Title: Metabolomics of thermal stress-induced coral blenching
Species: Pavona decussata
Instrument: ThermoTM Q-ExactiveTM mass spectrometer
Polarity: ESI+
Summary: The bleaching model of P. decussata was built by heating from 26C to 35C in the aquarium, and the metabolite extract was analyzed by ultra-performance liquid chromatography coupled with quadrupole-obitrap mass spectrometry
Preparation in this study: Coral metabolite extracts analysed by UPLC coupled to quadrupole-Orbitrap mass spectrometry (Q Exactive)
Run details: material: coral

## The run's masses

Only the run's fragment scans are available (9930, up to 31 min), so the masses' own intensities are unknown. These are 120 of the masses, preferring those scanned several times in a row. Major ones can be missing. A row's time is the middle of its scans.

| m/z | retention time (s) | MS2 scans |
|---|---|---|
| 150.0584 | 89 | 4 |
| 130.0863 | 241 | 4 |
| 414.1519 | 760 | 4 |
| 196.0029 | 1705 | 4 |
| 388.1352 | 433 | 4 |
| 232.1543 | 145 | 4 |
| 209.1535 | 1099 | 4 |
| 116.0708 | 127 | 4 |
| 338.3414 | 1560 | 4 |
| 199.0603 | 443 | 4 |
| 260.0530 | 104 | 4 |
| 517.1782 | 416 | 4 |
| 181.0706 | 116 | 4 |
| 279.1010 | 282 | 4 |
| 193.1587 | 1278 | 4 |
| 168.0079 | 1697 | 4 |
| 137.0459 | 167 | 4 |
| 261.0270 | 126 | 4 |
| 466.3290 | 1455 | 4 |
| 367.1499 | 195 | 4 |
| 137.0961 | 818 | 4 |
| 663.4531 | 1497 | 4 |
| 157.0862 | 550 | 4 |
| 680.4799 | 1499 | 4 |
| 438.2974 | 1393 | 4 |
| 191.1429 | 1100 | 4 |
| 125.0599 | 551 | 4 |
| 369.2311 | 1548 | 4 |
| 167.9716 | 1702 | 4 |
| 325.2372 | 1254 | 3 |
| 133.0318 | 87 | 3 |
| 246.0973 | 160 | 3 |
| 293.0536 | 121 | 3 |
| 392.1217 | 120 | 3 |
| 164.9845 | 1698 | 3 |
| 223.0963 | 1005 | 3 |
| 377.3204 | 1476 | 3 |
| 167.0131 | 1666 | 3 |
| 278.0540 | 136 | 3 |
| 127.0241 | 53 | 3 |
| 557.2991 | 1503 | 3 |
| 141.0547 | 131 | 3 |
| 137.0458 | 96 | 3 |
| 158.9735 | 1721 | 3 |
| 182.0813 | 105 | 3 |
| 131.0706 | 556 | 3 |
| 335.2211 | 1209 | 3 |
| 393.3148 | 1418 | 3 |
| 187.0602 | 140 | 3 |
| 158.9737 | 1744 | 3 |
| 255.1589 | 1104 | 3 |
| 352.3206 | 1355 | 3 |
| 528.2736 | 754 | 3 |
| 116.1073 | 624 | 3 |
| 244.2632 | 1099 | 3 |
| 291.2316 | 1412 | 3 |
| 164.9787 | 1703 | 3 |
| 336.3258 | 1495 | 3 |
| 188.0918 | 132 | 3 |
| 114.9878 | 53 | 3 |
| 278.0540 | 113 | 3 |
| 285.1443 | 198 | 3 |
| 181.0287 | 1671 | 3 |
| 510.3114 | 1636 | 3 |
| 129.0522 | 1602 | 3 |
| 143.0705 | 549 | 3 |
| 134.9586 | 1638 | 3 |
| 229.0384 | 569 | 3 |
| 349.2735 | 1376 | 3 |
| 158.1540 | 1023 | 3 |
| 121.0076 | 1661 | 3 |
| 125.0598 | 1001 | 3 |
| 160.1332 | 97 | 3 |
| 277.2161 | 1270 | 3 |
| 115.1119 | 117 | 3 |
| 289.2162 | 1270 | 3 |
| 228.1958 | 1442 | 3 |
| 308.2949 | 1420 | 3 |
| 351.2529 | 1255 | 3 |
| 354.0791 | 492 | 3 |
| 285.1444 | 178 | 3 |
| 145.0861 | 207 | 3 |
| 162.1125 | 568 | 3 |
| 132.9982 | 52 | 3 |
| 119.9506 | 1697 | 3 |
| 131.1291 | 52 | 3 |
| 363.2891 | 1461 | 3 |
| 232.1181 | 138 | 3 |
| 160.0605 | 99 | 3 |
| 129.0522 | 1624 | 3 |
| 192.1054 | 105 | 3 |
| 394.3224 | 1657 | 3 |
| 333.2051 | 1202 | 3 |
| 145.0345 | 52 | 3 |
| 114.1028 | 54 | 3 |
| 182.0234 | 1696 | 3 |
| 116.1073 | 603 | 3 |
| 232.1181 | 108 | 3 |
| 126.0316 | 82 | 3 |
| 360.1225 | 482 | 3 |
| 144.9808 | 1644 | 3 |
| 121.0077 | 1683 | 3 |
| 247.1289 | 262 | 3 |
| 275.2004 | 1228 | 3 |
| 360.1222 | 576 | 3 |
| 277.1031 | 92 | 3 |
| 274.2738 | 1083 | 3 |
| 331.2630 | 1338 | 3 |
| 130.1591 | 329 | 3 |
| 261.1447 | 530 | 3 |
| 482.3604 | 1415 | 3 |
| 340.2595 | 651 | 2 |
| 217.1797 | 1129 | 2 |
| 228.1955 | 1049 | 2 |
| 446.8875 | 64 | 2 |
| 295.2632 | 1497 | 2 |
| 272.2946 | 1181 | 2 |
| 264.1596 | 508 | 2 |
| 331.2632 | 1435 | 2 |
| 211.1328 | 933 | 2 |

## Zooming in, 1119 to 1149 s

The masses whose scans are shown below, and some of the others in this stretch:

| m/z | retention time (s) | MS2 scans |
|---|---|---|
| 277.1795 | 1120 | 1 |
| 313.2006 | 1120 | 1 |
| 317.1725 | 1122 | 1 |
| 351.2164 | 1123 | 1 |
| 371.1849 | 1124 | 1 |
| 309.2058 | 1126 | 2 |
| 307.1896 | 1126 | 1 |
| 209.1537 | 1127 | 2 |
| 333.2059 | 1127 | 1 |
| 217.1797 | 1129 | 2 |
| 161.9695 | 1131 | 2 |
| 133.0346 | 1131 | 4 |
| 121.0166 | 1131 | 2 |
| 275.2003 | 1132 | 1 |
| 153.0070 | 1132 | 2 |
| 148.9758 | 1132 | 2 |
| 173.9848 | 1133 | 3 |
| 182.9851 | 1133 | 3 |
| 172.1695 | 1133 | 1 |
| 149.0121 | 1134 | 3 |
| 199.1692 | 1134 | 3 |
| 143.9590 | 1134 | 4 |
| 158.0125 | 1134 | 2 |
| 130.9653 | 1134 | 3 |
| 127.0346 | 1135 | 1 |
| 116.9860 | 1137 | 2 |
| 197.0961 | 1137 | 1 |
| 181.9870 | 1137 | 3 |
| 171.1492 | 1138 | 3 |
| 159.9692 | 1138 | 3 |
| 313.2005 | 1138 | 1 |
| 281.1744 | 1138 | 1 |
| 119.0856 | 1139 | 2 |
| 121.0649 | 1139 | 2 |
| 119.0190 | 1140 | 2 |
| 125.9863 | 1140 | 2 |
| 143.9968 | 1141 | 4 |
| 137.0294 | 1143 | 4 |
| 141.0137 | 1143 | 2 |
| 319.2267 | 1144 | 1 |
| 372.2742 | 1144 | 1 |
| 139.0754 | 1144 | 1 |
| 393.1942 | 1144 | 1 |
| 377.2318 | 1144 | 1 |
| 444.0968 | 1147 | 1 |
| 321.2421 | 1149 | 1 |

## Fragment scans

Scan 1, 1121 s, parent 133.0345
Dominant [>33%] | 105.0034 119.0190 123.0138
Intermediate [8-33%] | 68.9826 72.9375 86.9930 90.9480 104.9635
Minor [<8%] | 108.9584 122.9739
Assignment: Reads as magnesium adduct ion (MgC3H9O4+). Estimated probability 0.97.

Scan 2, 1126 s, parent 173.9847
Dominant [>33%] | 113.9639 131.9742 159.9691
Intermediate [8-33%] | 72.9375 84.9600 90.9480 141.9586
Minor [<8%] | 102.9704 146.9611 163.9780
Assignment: Likely inorganic or metal-containing ion. Estimated probability 0.80.

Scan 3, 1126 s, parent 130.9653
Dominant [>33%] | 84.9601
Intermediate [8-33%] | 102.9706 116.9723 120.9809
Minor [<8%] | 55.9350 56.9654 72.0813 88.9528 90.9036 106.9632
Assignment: Likely inorganic or metal-containing ion. Estimated probability 0.80.

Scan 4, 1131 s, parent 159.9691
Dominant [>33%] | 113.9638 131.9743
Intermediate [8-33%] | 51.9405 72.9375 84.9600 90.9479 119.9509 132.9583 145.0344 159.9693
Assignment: Likely inorganic or metal-containing ion. Estimated probability 0.80.

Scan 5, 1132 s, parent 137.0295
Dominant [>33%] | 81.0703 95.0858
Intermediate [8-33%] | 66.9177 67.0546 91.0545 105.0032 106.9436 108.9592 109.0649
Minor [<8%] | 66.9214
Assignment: Fragments with one fitting formula: 91.0545 C7H7+. No confident formula. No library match.

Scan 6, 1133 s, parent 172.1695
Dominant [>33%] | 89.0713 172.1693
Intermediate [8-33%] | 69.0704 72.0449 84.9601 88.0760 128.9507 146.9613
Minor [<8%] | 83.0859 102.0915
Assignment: Ion C10H22NO+, likely [M+H]+ of C10H21NO; structure open.

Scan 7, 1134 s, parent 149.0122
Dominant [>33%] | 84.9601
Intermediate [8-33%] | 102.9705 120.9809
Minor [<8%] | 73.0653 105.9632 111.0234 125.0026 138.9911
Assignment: Reads as calcium adduct ion (CaC3H9O4+). Estimated probability 0.72.

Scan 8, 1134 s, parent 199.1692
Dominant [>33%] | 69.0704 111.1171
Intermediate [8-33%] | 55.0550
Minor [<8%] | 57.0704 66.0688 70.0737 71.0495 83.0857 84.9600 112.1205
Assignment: Ion formula C12H23O2+; adduct and structure open. Estimated probability 1.00.
Assigned peaks: 55.0550 C4H7+; 57.0704 C4H9+; 69.0704 C5H9+; 71.0495 C4H7O+; 83.0857 C6H11+; 111.1171 C8H15+

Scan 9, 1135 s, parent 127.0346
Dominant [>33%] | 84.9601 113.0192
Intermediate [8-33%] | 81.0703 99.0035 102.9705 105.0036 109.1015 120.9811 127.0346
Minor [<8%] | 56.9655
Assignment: Losses from the precursor: C2H4 to 99.0035. No confident formula. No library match.

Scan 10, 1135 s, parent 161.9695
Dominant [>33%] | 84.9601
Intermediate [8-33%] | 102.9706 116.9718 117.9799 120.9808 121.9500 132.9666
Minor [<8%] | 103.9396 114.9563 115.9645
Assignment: Likely inorganic or metal-containing ion. Estimated probability 0.80.

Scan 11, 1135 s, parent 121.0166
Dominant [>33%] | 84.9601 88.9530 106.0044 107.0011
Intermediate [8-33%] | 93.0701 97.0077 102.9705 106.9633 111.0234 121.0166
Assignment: No confident formula. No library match.

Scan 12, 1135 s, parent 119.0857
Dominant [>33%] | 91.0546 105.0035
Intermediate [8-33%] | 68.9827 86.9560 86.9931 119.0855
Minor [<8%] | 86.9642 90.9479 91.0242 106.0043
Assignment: Ion formula C9H11+; adduct and structure open. May be an in-source fragment. Some main peaks are unassigned, so the spectrum may be mixed.

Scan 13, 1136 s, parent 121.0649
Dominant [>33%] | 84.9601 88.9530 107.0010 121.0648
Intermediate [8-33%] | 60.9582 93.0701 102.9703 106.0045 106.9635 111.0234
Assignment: Ion formula probably C8H9O+. This ion alone may not settle the call. Some main peaks are unassigned, so the spectrum may be mixed.

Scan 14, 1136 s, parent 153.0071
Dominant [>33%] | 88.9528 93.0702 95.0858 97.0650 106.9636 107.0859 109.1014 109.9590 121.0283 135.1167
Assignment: No confident formula. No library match.

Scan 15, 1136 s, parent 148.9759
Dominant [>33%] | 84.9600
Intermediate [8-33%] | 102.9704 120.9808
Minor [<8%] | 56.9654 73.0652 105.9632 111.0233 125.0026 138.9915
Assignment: Losses from the precursor: CO to 120.9808, CH2O2 to 102.9704, CH2O2 + H2O to 84.9600. No confident formula. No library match.

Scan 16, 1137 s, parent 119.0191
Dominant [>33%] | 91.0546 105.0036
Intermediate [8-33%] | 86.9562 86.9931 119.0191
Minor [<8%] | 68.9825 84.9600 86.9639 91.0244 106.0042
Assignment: Reads as magnesium adduct ion (MgC2H7O4+). Estimated probability 0.97.

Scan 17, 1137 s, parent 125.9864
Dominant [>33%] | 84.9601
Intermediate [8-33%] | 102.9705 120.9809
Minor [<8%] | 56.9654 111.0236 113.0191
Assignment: Reads as calcium adduct ion (CaC3H4NO2+). Estimated probability 0.65.

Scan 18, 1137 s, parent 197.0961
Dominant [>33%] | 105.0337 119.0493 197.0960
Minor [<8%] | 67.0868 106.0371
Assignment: Ion C14H13O+, likely [M+H]+ of C14H12O; structure open. Estimated probability 0.96. Likely class: Benzene and substituted derivatives.
Assigned peaks: 105.0337 C7H5O+; 119.0493 C8H7O+; 197.0960 precursor
Structure candidates for C14H12O [M+H]+, most likely first: 4-Methylbenzophenone, Cc1ccc(C(=O)c2ccccc2)cc1, p=0.49; (3-methylphenyl)-phenylmethanone, Cc1cccc(C(=O)c2ccccc2)c1, p=0.05; (6-methylidenecyclohexa-2,4-dien-1-ylidene)-phenylmethanol, C=c1ccccc1=C(O)c1ccccc1, p=0.03; something else, p=0.43

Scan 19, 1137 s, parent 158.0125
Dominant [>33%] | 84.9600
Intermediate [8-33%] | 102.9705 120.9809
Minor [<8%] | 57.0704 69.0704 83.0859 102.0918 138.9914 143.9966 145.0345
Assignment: Reads as calcium adduct ion (CaC4H8NO3+). Estimated probability 0.67.

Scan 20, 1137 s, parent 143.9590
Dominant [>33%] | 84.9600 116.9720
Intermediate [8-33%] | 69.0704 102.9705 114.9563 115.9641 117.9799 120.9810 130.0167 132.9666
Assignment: Likely inorganic or metal-containing ion. Estimated probability 0.80.

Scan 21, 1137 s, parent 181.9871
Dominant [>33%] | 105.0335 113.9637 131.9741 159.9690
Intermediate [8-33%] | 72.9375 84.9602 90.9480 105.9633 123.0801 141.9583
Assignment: Likely inorganic or metal-containing ion. Estimated probability 0.80.

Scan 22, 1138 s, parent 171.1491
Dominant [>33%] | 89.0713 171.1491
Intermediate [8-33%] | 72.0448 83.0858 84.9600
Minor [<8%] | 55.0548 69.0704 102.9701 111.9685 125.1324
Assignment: Tentatively 3-Cyclohexyl-1,1-dimethylurea, CN(C)C(=O)NC1CCCCC1 (C9H18N2O, [M+H]+). Estimated probability 0.62.
Assigned peaks: 55.0548 C4H7+; 69.0704 C5H9+; 72.0448 C3H6NO+; 83.0858 C6H11+; 89.0713 C3H9N2O+; 171.1491 precursor
Structure candidates for C9H18N2O [M+H]+, most likely first: 3-Cyclohexyl-1,1-dimethylurea, CN(C)C(=O)NC1CCCCC1, p=0.62; something else, p=0.38

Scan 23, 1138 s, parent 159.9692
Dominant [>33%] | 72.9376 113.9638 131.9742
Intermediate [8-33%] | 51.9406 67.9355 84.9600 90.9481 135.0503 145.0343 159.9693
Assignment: Likely inorganic or metal-containing ion. Estimated probability 0.80.

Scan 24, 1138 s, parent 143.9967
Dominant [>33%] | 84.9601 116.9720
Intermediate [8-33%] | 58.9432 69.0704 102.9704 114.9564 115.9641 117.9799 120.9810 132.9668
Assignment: Likely inorganic or metal-containing ion. Estimated probability 0.80.

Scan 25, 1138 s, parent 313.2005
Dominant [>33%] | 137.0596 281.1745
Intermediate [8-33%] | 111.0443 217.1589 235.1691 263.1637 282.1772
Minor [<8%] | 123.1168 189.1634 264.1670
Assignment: Ion C17H29O5+, likely [M+H]+ of C17H28O5; structure open. Estimated probability 0.70.
Assigned peaks: 111.0443 C6H7O2+; 137.0596 C8H9O2+; 189.1634 C14H21+; 217.1589 C15H21O+; 235.1691 C15H23O2+; 263.1637 C16H23O3+; 281.1745 C16H25O4+
Structure candidates for C17H28O5 [M+H]+, most likely first: COC(C)(C)CCCC(C)CC=C(C(=O)O)C(C)=CC(=O)O, p=0.11; methyl 12-oxo-12-(5-oxooxolan-2-yl)dodecanoate, COC(=O)CCCCCCCCCCC(=O)C1CCC(=O)O1, p=0.06; COC(=O)CCCCCCCCCC1(O)OC(=O)C(C)=C1C (in silico), p=0.03; something else, p=0.80

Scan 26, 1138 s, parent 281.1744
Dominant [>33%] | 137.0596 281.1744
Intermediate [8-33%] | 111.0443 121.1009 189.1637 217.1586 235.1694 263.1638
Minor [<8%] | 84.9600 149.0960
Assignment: Ion formula C16H25O4+; adduct and structure open. Estimated probability 0.99.
Assigned peaks: 111.0443 C6H7O2+; 121.1009 C9H13+; 137.0596 C8H9O2+; 149.0960 C10H13O+; 189.1637 C14H21+; 217.1586 C15H21O+; 235.1694 C15H23O2+; 263.1638 C16H23O3+; 281.1744 precursor

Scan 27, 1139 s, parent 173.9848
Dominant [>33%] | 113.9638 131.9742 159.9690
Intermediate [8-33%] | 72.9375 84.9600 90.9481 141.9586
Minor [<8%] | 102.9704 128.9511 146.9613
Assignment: Likely inorganic or metal-containing ion. Estimated probability 0.80.

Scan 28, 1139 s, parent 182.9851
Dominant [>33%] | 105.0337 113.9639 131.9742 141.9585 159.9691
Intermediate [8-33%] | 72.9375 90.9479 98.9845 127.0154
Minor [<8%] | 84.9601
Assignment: Likely inorganic or metal-containing ion. Estimated probability 0.80.

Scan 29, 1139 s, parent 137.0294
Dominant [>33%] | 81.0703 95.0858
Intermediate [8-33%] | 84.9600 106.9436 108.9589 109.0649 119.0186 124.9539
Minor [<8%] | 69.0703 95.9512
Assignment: No confident formula. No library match.

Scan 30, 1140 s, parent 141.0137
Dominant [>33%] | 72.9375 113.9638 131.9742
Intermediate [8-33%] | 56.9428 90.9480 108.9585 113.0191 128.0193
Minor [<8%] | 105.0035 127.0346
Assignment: Likely inorganic or metal-containing ion. Estimated probability 0.80.

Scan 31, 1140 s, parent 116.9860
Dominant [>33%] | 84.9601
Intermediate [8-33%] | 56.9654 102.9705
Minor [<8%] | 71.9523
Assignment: Likely inorganic or metal-containing ion. Estimated probability 0.80.

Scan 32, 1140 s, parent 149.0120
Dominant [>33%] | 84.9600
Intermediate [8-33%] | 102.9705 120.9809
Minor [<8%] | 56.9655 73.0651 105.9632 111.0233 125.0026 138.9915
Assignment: Reads as calcium adduct ion (CaC3H9O4+). Estimated probability 0.72.

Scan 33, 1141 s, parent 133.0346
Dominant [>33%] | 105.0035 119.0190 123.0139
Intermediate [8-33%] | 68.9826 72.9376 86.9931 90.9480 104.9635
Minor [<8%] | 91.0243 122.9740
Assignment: Reads as magnesium adduct ion (MgC3H9O4+). Estimated probability 0.97.

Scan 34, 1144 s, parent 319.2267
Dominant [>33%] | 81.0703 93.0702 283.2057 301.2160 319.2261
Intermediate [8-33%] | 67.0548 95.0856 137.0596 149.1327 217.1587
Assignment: Ion formula C20H31O3+; adduct and structure open. Estimated probability 1.00.
Assigned peaks: 67.0548 C5H7+; 81.0703 C6H9+; 93.0702 C7H9+; 95.0856 C7H11+; 137.0596 C8H9O2+; 149.1327 C11H17+; 217.1587 C15H21O+; 283.2057 C20H27O+; 301.2160 C20H29O2+; 319.2261 precursor

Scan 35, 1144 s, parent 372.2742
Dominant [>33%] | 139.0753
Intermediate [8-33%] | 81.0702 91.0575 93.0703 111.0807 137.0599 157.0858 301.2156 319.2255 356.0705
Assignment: Ion C20H38NO5+, likely [M+NH4]+ of C20H34O5; structure open. Estimated probability 0.95. Likely class: Fatty Acyls.
Assigned peaks: 81.0702 C6H9+; 93.0703 C7H9+; 111.0807 C7H11O+; 137.0599 C8H9O2+; 139.0753 C8H11O2+; 157.0858 C8H13O3+; 301.2156 C20H29O2+

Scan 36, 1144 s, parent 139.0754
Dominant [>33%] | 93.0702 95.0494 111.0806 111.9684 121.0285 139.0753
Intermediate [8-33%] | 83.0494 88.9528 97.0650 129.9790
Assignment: Ion formula C8H11O2+; adduct and structure open. Estimated probability 1.00.
Assigned peaks: 83.0494 C5H7O+; 93.0702 C7H9+; 95.0494 C6H7O+; 97.0650 C6H9O+; 111.0806 C7H11O+; 139.0753 precursor

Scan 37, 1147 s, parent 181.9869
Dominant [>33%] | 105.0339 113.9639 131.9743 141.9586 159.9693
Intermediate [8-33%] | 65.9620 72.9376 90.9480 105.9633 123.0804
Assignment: Reads as iron adduct ion (FeC3H10O5+). Estimated probability 0.90.

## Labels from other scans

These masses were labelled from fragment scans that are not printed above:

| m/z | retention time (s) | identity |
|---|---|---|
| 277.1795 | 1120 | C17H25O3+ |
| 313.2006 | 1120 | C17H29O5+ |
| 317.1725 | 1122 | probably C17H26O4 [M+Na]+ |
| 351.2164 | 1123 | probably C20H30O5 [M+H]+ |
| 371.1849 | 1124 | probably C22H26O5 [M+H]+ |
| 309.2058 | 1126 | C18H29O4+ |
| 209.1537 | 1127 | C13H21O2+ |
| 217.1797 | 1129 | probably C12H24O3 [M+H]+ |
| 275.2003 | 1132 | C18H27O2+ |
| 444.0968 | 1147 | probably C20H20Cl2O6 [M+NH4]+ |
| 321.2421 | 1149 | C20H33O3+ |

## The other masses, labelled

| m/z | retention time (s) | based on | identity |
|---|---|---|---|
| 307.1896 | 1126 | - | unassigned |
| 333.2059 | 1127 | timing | probably [M+H-H2O]+ of the molecule that gives 351.2164 (C20H30O5) |
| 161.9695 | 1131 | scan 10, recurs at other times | probably an inorganic or metal-containing ion (perhaps background, or a peak's tail) |
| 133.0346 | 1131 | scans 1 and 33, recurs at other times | probably a magnesium adduct ion (perhaps background, or a peak's tail) |
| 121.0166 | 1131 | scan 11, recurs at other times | unassigned (perhaps background, or a peak's tail) |
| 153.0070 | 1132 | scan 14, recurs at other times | unassigned (perhaps background, or a peak's tail) |
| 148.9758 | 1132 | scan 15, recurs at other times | unassigned (perhaps background, or a peak's tail) |
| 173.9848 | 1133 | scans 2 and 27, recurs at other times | probably an inorganic or metal-containing ion (perhaps background, or a peak's tail) |
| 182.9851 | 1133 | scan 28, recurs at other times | probably an inorganic or metal-containing ion (perhaps background, or a peak's tail) |
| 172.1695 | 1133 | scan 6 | probably C10H21NO [M+H]+ |
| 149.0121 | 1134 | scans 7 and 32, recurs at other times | probably a calcium adduct ion (perhaps background, or a peak's tail) |
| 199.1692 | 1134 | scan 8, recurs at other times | C12H23O2+ (perhaps background, or a peak's tail) |
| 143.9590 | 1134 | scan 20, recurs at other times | probably an inorganic or metal-containing ion (perhaps background, or a peak's tail) |
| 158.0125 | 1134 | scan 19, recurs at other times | probably a calcium adduct ion (perhaps background, or a peak's tail) |
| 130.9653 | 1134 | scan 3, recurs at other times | probably an inorganic or metal-containing ion (perhaps background, or a peak's tail) |
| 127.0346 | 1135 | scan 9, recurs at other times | unassigned (perhaps background, or a peak's tail) |
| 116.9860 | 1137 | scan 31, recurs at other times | probably an inorganic or metal-containing ion (perhaps background, or a peak's tail) |
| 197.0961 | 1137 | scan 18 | probably C14H12O [M+H]+ |
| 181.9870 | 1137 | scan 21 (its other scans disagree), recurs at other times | probably an inorganic or metal-containing ion (perhaps background, or a peak's tail) |
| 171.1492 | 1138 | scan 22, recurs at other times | tentatively 3-Cyclohexyl-1,1-dimethylurea, C9H18N2O [M+H]+ (perhaps background, or a peak's tail) |
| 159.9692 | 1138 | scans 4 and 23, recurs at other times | probably an inorganic or metal-containing ion (perhaps background, or a peak's tail) |
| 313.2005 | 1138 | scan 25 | probably C17H28O5 [M+H]+ |
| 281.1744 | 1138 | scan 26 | C16H25O4+ |
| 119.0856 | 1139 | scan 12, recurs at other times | probably C9H11+ (the spectrum may be mixed) (perhaps background, or a peak's tail) |
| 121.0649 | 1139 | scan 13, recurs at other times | tentatively C8H9O+ (the spectrum may be mixed) (perhaps background, or a peak's tail) |
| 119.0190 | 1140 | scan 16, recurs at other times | probably a magnesium adduct ion (perhaps background, or a peak's tail) |
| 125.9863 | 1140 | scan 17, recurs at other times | probably a calcium adduct ion (perhaps background, or a peak's tail) |
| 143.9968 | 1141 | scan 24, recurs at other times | probably an inorganic or metal-containing ion (perhaps background, or a peak's tail) |
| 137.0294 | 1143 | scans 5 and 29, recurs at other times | unassigned (perhaps background, or a peak's tail) |
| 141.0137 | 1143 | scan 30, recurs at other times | probably an inorganic or metal-containing ion (perhaps background, or a peak's tail) |
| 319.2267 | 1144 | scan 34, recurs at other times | C20H31O3+ (perhaps background, or a peak's tail) |
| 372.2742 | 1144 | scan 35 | probably C20H34O5 [M+NH4]+ |
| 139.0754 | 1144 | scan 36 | C8H11O2+ |
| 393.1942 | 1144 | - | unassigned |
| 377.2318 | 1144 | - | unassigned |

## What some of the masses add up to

- At 1123 s, 2 masses probably come from one molecule, C20H30O5: 351.2164 [M+H]+ and 333.2059 [M+H-H2O]+.